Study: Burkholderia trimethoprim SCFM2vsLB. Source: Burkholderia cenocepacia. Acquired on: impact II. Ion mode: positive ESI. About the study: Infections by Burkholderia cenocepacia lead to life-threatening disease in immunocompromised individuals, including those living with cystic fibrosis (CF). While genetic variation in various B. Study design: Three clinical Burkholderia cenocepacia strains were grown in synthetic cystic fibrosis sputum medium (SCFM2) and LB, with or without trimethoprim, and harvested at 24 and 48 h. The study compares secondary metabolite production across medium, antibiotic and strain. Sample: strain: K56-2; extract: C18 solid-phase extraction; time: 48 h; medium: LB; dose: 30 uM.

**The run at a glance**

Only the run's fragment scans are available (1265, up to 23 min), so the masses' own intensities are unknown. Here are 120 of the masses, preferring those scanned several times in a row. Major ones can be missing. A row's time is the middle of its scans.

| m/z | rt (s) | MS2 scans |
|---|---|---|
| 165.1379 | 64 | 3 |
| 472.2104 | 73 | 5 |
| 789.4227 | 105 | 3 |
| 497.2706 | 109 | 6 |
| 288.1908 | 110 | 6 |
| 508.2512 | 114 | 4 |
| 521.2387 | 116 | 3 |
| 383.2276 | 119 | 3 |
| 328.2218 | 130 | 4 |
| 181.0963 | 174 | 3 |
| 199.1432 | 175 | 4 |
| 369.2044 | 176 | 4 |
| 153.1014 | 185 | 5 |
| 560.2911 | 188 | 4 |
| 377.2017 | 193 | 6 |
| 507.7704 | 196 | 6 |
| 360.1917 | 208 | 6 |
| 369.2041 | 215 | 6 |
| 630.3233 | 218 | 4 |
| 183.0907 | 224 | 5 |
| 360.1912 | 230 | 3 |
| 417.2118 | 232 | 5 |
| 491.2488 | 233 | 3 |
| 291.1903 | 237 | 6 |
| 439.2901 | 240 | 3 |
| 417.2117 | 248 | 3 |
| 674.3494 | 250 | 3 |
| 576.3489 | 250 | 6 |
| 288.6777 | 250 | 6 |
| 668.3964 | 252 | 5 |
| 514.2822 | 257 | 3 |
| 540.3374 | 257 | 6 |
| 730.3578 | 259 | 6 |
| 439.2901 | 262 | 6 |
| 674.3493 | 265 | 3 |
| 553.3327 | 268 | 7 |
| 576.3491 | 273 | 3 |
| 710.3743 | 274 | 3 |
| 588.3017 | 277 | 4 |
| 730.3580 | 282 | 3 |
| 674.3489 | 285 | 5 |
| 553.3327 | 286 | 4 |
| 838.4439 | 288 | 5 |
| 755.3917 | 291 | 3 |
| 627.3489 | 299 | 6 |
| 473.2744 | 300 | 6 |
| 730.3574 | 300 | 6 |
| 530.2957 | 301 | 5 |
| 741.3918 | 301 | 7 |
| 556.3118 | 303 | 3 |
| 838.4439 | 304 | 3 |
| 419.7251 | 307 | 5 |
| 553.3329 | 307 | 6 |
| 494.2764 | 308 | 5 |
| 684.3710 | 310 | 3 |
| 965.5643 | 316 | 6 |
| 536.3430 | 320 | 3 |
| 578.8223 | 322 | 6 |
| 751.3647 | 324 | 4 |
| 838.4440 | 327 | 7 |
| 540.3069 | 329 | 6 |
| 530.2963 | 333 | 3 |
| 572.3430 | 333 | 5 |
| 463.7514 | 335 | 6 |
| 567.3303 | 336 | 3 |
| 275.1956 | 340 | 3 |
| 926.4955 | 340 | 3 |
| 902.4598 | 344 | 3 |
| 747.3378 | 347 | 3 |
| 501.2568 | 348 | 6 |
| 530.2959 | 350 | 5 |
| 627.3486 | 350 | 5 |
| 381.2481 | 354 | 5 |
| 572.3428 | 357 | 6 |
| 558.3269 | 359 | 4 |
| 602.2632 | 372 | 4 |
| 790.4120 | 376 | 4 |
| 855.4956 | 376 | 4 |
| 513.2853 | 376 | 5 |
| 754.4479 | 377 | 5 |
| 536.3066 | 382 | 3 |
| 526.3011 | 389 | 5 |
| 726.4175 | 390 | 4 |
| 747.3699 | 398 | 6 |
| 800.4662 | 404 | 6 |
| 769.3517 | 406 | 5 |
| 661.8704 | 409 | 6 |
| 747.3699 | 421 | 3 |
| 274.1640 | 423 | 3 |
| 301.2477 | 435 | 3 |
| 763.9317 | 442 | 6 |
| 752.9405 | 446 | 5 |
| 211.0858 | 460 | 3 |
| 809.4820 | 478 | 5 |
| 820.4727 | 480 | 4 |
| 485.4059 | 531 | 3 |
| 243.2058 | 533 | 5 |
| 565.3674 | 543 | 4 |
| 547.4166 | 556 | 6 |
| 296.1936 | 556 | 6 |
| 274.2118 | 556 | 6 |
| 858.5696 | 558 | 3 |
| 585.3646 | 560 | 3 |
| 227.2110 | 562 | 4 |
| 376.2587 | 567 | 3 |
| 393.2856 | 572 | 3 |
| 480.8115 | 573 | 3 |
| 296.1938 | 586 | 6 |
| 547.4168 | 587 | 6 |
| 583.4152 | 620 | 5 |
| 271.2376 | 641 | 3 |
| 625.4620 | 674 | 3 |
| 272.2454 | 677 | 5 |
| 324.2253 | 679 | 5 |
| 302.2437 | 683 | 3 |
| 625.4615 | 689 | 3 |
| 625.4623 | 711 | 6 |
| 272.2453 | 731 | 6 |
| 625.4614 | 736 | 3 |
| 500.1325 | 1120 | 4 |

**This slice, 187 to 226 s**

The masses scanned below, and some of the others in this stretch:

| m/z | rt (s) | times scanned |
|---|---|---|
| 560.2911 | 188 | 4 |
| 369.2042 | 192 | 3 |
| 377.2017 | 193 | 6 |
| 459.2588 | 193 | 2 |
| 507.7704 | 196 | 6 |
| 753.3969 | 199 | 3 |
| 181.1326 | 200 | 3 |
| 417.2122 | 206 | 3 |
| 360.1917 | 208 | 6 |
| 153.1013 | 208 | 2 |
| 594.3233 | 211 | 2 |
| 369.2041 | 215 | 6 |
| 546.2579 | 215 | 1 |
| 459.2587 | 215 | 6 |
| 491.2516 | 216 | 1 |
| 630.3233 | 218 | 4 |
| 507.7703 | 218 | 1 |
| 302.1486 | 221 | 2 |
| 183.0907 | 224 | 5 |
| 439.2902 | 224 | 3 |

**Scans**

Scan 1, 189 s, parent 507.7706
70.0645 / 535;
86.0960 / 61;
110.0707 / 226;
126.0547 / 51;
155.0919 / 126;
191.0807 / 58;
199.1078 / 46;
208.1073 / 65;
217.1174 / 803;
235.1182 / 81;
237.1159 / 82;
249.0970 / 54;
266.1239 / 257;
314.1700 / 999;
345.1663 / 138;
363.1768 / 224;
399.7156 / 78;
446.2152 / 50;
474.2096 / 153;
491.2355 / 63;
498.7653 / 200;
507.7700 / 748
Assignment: Small ions: 86.0960 C5H12N+, 70.0645 C4H8N+.

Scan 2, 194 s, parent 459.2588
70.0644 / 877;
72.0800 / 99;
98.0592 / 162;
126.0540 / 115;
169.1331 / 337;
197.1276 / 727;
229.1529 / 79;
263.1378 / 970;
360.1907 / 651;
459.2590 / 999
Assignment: C24H35N4O5+; most likely C24H34N4O5 as [M+H]+. No structure assigned. Likely class: Polypeptides.
Peaks: 70.0644 C4H8N+; 72.0800 C4H10N+; 98.0592 C5H8NO+; 126.0540 C6H8NO2+; 169.1331 C9H17N2O+; 197.1276 C10H17N2O2+; 229.1529 C11H21N2O3+; 263.1378 C14H19N2O3+; 360.1907 C19H26N3O4+ loss of C5H9NO; 459.2590 precursor
Chance of each structure for C24H34N4O5 [M+H]+: CC(C)C(N)C(=O)N1CCCC1C(=O)N1CCCC1C(=O)NC(Cc1ccccc1)C(=O)O (in silico) (22%); not listed (78%)

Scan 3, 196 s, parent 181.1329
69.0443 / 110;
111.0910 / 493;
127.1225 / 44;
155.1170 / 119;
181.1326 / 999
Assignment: C10H17N2O+; most likely C10H16N2O as [M+H]+. No structure assigned. Likely class: Azoles.
Peaks: 69.0443 C3H5N2+; 111.0910 C6H11N2+ loss of C4H6O; 127.1225 C7H15N2+ loss of C3H2O; 155.1170 C8H15N2O+ loss of C2H2; 181.1326 precursor

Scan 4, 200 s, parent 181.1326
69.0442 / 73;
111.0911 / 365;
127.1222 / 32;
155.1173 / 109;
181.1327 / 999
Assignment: C10H17N2O+; most likely C10H16N2O as [M+H]+. No structure assigned. Likely class: Azoles.
Peaks: 69.0442 C3H5N2+; 111.0911 C6H11N2+ loss of C4H6O; 127.1222 C7H15N2+ loss of C3H2O; 155.1173 C8H15N2O+ loss of C2H2; 181.1327 precursor

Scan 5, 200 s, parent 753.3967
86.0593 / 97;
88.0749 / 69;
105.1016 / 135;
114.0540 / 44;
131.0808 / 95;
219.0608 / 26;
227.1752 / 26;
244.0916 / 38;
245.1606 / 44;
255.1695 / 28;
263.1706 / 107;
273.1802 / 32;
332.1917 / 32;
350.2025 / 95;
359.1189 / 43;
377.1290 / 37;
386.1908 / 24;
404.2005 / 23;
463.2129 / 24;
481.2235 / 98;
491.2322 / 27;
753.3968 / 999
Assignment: Small ions: 105.1016 C4H13N2O+, 88.0749 C4H10NO+, 86.0593 C4H8NO+. Formula candidates: C41H57N2O11+, score 0.17.

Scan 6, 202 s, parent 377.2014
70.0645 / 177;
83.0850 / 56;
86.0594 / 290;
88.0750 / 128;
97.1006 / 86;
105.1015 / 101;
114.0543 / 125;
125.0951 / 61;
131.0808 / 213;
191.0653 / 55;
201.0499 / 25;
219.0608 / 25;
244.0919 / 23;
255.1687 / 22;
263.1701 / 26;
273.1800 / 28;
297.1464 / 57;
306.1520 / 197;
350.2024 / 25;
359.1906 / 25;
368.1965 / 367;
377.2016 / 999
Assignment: Small ions: 105.1015 C4H13N2O+, 97.1006 C7H13+, 88.0750 C4H10NO+, 86.0594 C4H8NO+, 83.0850 C6H11+, 70.0645 C4H8N+.

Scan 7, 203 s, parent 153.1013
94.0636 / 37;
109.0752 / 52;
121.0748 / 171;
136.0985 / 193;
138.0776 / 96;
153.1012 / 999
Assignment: C8H13N2O+; most likely C8H12N2O as [M+H]+. No structure assigned.
Peaks: 94.0636 C6H8N+ loss of C2H5NO; 109.0752 C6H9N2+ loss of C2H4O; 121.0748 C7H9N2+ loss of CH4O; 153.1012 precursor
Chance of each structure for C8H12N2O [M+H]+: 4-(hydroxylamino)-N,N-dimethylaniline, CN(C)c1ccc(NO)cc1 (26%); N,N,2-trimethyl-1-oxidopyridin-1-ium-4-amine, Cc1cc(N(C)C)cc[n+]1[O-] (3%); not listed (71%)

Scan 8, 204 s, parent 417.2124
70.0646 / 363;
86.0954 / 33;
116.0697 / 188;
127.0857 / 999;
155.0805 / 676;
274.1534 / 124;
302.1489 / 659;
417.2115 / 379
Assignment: C21H29N4O5+; most likely C21H28N4O5 as [M+H]+. No structure assigned. Likely class: Polypeptides.
Peaks: 70.0646 C4H8N+; 116.0697 C5H10NO2+; 127.0857 C6H11N2O+; 155.0805 C7H11N2O2+; 274.1534 C15H20N3O2+; 302.1489 C16H20N3O3+; 417.2115 precursor
Chance of each structure for C21H28N4O5 [M+H]+: NCC(=O)N1CCCC1C(=O)NC(Cc1ccccc1)C(=O)N1CCCC1C(=O)O (in silico) (21%); not listed (79%)

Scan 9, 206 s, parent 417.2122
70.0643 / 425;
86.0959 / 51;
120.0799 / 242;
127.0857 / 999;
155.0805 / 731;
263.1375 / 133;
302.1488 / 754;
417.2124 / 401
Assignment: C21H29N4O5+; most likely C21H28N4O5 as [M+H]+. No structure assigned. Likely class: Polypeptides.
Peaks: 70.0643 C4H8N+; 86.0959 C5H12N+; 120.0799 C8H10N+; 127.0857 C6H11N2O+; 155.0805 C7H11N2O2+; 263.1375 C14H19N2O3+; 302.1488 C16H20N3O3+; 417.2124 precursor
Chance of each structure for C21H28N4O5 [M+H]+: NCC(=O)N1CCCC1C(=O)NC(Cc1ccccc1)C(=O)N1CCCC1C(=O)O (in silico) (21%); not listed (79%)

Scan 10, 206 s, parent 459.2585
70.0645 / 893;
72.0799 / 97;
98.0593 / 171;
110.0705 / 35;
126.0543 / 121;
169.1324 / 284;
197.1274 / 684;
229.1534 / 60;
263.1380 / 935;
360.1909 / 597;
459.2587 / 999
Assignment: C24H35N4O5+; most likely C24H34N4O5 as [M+H]+. No structure assigned. Likely class: Polypeptides.
Peaks: 70.0645 C4H8N+; 72.0799 C4H10N+; 98.0593 C5H8NO+; 126.0543 C6H8NO2+; 169.1324 C9H17N2O+; 197.1274 C10H17N2O2+; 229.1534 C11H21N2O3+; 263.1380 C14H19N2O3+; 360.1909 C19H26N3O4+ loss of C5H9NO; 459.2587 precursor
Chance of each structure for C24H34N4O5 [M+H]+: CC(C)C(N)C(=O)N1CCCC1C(=O)N1CCCC1C(=O)NC(Cc1ccccc1)C(=O)O (in silico) (22%); not listed (78%)

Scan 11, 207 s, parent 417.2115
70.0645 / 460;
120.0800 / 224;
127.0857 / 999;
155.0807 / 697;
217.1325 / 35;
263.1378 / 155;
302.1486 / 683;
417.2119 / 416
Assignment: C21H29N4O5+; most likely C21H28N4O5 as [M+H]+. No structure assigned. Likely class: Polypeptides.
Peaks: 70.0645 C4H8N+; 120.0800 C8H10N+; 127.0857 C6H11N2O+; 155.0807 C7H11N2O2+; 263.1378 C14H19N2O3+; 302.1486 C16H20N3O3+; 417.2119 precursor
Chance of each structure for C21H28N4O5 [M+H]+: NCC(=O)N1CCCC1C(=O)NC(Cc1ccccc1)C(=O)N1CCCC1C(=O)O (in silico) (21%); not listed (79%)

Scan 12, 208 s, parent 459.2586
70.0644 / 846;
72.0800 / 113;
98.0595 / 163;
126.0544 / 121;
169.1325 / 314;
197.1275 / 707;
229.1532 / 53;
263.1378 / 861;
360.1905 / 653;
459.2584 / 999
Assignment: C24H35N4O5+; most likely C24H34N4O5 as [M+H]+. No structure assigned. Likely class: Polypeptides.
Peaks: 70.0644 C4H8N+; 72.0800 C4H10N+; 98.0595 C5H8NO+; 126.0544 C6H8NO2+; 169.1325 C9H17N2O+; 197.1275 C10H17N2O2+; 229.1532 C11H21N2O3+; 263.1378 C14H19N2O3+; 360.1905 C19H26N3O4+ loss of C5H9NO; 459.2584 precursor
Chance of each structure for C24H34N4O5 [M+H]+: CC(C)C(N)C(=O)N1CCCC1C(=O)N1CCCC1C(=O)NC(Cc1ccccc1)C(=O)O (in silico) (22%); not listed (78%)

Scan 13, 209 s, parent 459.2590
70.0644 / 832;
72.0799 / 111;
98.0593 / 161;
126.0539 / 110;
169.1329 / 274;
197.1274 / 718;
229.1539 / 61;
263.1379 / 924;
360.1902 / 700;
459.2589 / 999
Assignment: C24H35N4O5+; most likely C24H34N4O5 as [M+H]+. No structure assigned. Likely class: Polypeptides.
Peaks: 70.0644 C4H8N+; 72.0799 C4H10N+; 98.0593 C5H8NO+; 126.0539 C6H8NO2+; 169.1329 C9H17N2O+; 197.1274 C10H17N2O2+; 229.1539 C11H21N2O3+; 263.1379 C14H19N2O3+; 360.1902 C19H26N3O4+ loss of C5H9NO; 459.2589 precursor
Chance of each structure for C24H34N4O5 [M+H]+: CC(C)C(N)C(=O)N1CCCC1C(=O)N1CCCC1C(=O)NC(Cc1ccccc1)C(=O)O (in silico) (22%); not listed (78%)

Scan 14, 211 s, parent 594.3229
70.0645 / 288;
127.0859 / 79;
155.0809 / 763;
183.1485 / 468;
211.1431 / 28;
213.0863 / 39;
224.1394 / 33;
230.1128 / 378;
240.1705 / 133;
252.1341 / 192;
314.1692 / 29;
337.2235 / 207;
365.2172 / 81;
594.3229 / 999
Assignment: [M+H]+ of C27H43N7O8; a weak lead is CCC(C)C(NC(=O)C1CCCN1C(=O)CNC(=O)C1CCCN1)C(=O)N1CCCC1C(=O)NC(CC(N)=O)C(=O)O or something close to it.
Peaks: 70.0645 C4H8N+; 127.0859 C6H11N2O+; 155.0809 C7H11N2O2+; 183.1485 C10H19N2O+; 224.1394 C11H18N3O2+; 240.1705 C12H22N3O2+; 594.3229 precursor

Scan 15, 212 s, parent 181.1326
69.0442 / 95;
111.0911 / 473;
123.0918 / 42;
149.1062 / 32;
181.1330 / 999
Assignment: C10H17N2O+; most likely C10H16N2O as [M+H]+. No structure assigned.
Peaks: 69.0442 C3H5N2+; 111.0911 C6H11N2+ loss of C4H6O; 123.0918 C7H11N2+ loss of C3H6O; 149.1062 C9H13N2+ loss of CH4O; 181.1330 precursor

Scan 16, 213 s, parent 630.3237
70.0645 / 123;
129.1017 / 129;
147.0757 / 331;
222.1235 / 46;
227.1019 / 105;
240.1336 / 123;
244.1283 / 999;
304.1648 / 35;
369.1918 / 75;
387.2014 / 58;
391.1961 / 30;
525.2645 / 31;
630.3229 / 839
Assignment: C30H44N7O8+; most likely C30H43N7O8 as [M+H]+. No structure assigned. Likely class: Polypeptides.
Peaks: 70.0645 C4H8N+; 129.1017 C6H13N2O+; 147.0757 C5H11N2O3+; 222.1235 C11H16N3O2+; 240.1336 C11H18N3O3+; 630.3229 precursor
Chance of each structure for C30H43N7O8 [M+H]+: NCCCCC(NC(=O)C1CCC(=O)N1)C(=O)NC(Cc1ccccc1)C(=O)N1CCCC1C(=O)NC(CCC(N)=O)C(=O)O (in silico) (23%); not listed (77%)

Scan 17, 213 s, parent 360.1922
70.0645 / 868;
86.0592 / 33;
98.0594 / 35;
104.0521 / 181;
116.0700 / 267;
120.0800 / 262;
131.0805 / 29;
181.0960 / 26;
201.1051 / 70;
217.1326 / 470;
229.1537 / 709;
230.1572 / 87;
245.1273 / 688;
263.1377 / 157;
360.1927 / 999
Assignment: C16H30N3O4S+; most likely C16H29N3O4S as [M+H]+. No structure assigned.
Peaks: 70.0645 C4H8N+; 98.0594 C5H8NO+; 104.0521 C4H10NS+; 116.0700 C5H10NO2+; 120.0800 C8H10N+; 201.1051 C9H17N2OS+; 217.1326 C13H17N2O+; 229.1537 C11H21N2O3+; 245.1273 C14H17N2O2+; 263.1377 C14H19N2O3+; 360.1927 precursor
Chance of each structure for C16H29N3O4S [M+H]+: Met-Pro-Ile, CCC(C)C(NC(=O)C1CCCN1C(=O)C(N)CCSC)C(=O)O (19%); Met-Pro-Leu, CSCCC(N)C(=O)N1CCCC1C(=O)NC(CC(C)C)C(=O)O (8%); Met-Ile-Pro, CCC(C)C(NC(=O)C(N)CCSC)C(=O)N1CCCC1C(=O)O (7%); Met-Leu-Pro, CSCCC(N)C(=O)NC(CC(C)C)C(=O)N1CCCC1C(=O)O (3%); not listed (63%)

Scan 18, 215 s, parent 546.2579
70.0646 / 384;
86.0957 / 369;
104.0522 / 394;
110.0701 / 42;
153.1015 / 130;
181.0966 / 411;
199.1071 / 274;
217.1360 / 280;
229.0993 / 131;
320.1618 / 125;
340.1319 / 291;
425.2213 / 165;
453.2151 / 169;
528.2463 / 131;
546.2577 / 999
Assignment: C23H40N5O8S+; most likely C23H39N5O8S as [M+H]+. No structure assigned. Likely class: Polypeptides.
Peaks: 70.0646 C4H8N+; 86.0957 C5H12N+; 104.0522 C4H10NS+; 110.0701 C5H8N3+; 153.1015 C8H13N2O+; 181.0966 C9H13N2O2+; 199.1071 C9H15N2O3+; 217.1360 C10H21N2OS+; 453.2151 C21H33N4O5S+ loss of C2H7NO3; 528.2463 C23H38N5O7S+ loss of H2O; 546.2577 precursor

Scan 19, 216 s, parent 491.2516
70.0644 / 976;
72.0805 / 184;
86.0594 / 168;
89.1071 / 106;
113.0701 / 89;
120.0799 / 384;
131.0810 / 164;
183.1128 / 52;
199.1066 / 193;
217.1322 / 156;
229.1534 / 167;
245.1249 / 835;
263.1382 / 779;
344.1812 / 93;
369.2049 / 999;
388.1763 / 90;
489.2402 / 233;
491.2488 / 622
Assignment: Small ions: 89.1071 C4H13N2+, 86.0594 C4H8NO+, 72.0805 C4H10N+, 70.0644 C4H8N+.

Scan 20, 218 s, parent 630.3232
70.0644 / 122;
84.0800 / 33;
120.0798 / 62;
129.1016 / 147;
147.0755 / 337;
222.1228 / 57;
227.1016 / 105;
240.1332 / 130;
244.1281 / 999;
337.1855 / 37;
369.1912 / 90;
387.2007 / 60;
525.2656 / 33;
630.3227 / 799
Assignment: C30H44N7O8+; most likely C30H43N7O8 as [M+H]+. No structure assigned. Likely class: Polypeptides.
Peaks: 70.0644 C4H8N+; 120.0798 C8H10N+; 129.1016 C6H13N2O+; 147.0755 C5H11N2O3+; 222.1228 C11H16N3O2+; 240.1332 C11H18N3O3+; 630.3227 precursor
Chance of each structure for C30H43N7O8 [M+H]+: NCCCCC(NC(=O)C1CCC(=O)N1)C(=O)NC(Cc1ccccc1)C(=O)N1CCCC1C(=O)NC(CCC(N)=O)C(=O)O (in silico) (23%); not listed (77%)

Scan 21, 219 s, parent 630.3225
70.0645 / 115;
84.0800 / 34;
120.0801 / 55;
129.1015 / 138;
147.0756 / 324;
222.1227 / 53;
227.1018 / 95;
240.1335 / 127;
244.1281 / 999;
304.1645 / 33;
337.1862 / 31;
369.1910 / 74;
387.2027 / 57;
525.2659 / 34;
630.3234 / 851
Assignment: C30H44N7O8+; most likely C30H43N7O8 as [M+H]+. No structure assigned. Likely class: Polypeptides.
Peaks: 70.0645 C4H8N+; 120.0801 C8H10N+; 129.1015 C6H13N2O+; 147.0756 C5H11N2O3+; 222.1227 C11H16N3O2+; 240.1335 C11H18N3O3+; 630.3234 precursor
Chance of each structure for C30H43N7O8 [M+H]+: NCCCCC(NC(=O)C1CCC(=O)N1)C(=O)NC(Cc1ccccc1)C(=O)N1CCCC1C(=O)NC(CCC(N)=O)C(=O)O (in silico) (23%); not listed (77%)

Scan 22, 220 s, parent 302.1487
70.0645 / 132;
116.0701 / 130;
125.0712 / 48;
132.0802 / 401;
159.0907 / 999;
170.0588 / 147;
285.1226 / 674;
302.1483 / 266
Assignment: [M+H]+ of C16H19N3O3: trp-pro, NC(Cc1c[nH]c2ccccc12)C(=O)N1CCCC1C(=O)O, or an isomer much like it. Likely class: Carboxylic acids and derivatives.
Peaks: 70.0645 C4H8N+; 116.0701 C5H10NO2+; 125.0712 C6H9N2O+; 132.0802 C9H10N+; 159.0907 C10H11N2+; 170.0588 C11H8NO+; 285.1226 C16H17N2O3+ loss of NH3; 302.1483 precursor

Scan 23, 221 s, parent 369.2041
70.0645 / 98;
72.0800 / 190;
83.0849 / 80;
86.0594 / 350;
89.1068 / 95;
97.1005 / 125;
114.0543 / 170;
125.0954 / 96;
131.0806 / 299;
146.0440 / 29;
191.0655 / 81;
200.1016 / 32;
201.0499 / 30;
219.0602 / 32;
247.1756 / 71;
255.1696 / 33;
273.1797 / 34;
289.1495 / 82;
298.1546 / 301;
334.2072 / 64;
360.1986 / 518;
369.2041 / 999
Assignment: Small ions: 97.1005 C7H13+, 89.1068 C4H13N2+, 86.0594 C4H8NO+, 83.0849 C6H11+, 72.0800 C4H10N+, 70.0645 C4H8N+.

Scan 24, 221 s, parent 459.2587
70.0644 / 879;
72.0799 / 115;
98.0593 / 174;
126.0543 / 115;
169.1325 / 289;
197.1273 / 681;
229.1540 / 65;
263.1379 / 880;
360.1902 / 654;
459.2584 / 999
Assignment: C24H35N4O5+; most likely C24H34N4O5 as [M+H]+. No structure assigned. Likely class: Polypeptides.
Peaks: 70.0644 C4H8N+; 72.0799 C4H10N+; 98.0593 C5H8NO+; 126.0543 C6H8NO2+; 169.1325 C9H17N2O+; 197.1273 C10H17N2O2+; 229.1540 C11H21N2O3+; 263.1379 C14H19N2O3+; 360.1902 C19H26N3O4+ loss of C5H9NO; 459.2584 precursor
Chance of each structure for C24H34N4O5 [M+H]+: CC(C)C(N)C(=O)N1CCCC1C(=O)N1CCCC1C(=O)NC(Cc1ccccc1)C(=O)O (in silico) (22%); not listed (78%)

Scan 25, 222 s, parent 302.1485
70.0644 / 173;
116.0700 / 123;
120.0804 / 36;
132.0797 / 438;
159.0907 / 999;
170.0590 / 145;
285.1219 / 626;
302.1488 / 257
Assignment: [M+H]+ of C16H19N3O3: trp-pro, NC(Cc1c[nH]c2ccccc12)C(=O)N1CCCC1C(=O)O, or an isomer much like it. Likely class: Carboxylic acids and derivatives.
Peaks: 70.0644 C4H8N+; 116.0700 C5H10NO2+; 132.0797 C9H10N+; 159.0907 C10H11N2+; 170.0590 C11H8NO+; 285.1219 C16H17N2O3+ loss of NH3; 302.1488 precursor

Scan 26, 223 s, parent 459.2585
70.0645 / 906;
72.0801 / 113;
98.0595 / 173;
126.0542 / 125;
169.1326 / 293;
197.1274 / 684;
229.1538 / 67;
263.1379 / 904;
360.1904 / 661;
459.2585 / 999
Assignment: C24H35N4O5+; most likely C24H34N4O5 as [M+H]+. No structure assigned. Likely class: Polypeptides.
Peaks: 70.0645 C4H8N+; 72.0801 C4H10N+; 98.0595 C5H8NO+; 126.0542 C6H8NO2+; 169.1326 C9H17N2O+; 197.1274 C10H17N2O2+; 229.1538 C11H21N2O3+; 263.1379 C14H19N2O3+; 360.1904 C19H26N3O4+ loss of C5H9NO; 459.2585 precursor
Chance of each structure for C24H34N4O5 [M+H]+: CC(C)C(N)C(=O)N1CCCC1C(=O)N1CCCC1C(=O)NC(Cc1ccccc1)C(=O)O (in silico) (22%); not listed (78%)

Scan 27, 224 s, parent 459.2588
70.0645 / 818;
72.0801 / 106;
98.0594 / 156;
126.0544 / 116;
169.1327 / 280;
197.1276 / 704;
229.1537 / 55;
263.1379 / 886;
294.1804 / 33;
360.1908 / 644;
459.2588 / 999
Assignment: C24H35N4O5+; most likely C24H34N4O5 as [M+H]+. No structure assigned. Likely class: Polypeptides.
Peaks: 70.0645 C4H8N+; 72.0801 C4H10N+; 98.0594 C5H8NO+; 126.0544 C6H8NO2+; 169.1327 C9H17N2O+; 197.1276 C10H17N2O2+; 229.1537 C11H21N2O3+; 263.1379 C14H19N2O3+; 360.1908 C19H26N3O4+ loss of C5H9NO; 459.2588 precursor
Chance of each structure for C24H34N4O5 [M+H]+: CC(C)C(N)C(=O)N1CCCC1C(=O)N1CCCC1C(=O)NC(Cc1ccccc1)C(=O)O (in silico) (22%); not listed (78%)

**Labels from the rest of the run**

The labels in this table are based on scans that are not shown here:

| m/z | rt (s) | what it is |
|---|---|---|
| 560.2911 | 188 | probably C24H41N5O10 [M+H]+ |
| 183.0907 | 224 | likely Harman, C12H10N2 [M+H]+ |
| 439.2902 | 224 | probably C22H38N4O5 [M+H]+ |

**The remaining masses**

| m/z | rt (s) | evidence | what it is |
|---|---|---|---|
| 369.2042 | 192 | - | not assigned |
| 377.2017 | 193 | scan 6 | not assigned |
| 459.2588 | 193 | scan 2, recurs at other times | probably C24H34N4O5 [M+H]+ (perhaps background, or a peak's tail) |
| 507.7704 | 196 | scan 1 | not assigned |
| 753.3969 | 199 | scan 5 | not assigned |
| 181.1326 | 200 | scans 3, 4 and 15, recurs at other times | probably C10H16N2O [M+H]+ (perhaps background, or a peak's tail) |
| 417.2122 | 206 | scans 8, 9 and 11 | probably C21H28N4O5 [M+H]+ |
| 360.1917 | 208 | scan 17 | probably C16H29N3O4S [M+H]+ |
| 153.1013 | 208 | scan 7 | probably C8H12N2O [M+H]+ |
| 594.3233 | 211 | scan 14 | tentatively CCC(C)C(NC(=O)C1CCCN1C(=O)CNC(=O)C1CCCN1)C(=O)N1CCCC1C(=O)NC(CC(N)=O)C(=O)O or an isomer, C27H43N7O8 [M+H]+ |
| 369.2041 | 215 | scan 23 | not assigned |
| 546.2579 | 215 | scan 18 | probably C23H39N5O8S [M+H]+ |
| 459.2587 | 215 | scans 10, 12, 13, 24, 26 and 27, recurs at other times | probably C24H34N4O5 [M+H]+ (perhaps background, or a peak's tail) |
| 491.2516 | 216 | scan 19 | not assigned |
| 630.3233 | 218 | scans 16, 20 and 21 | probably C30H43N7O8 [M+H]+ |
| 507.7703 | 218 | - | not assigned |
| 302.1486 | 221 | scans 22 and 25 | trp-pro or an isomer, C16H19N3O3 [M+H]+ |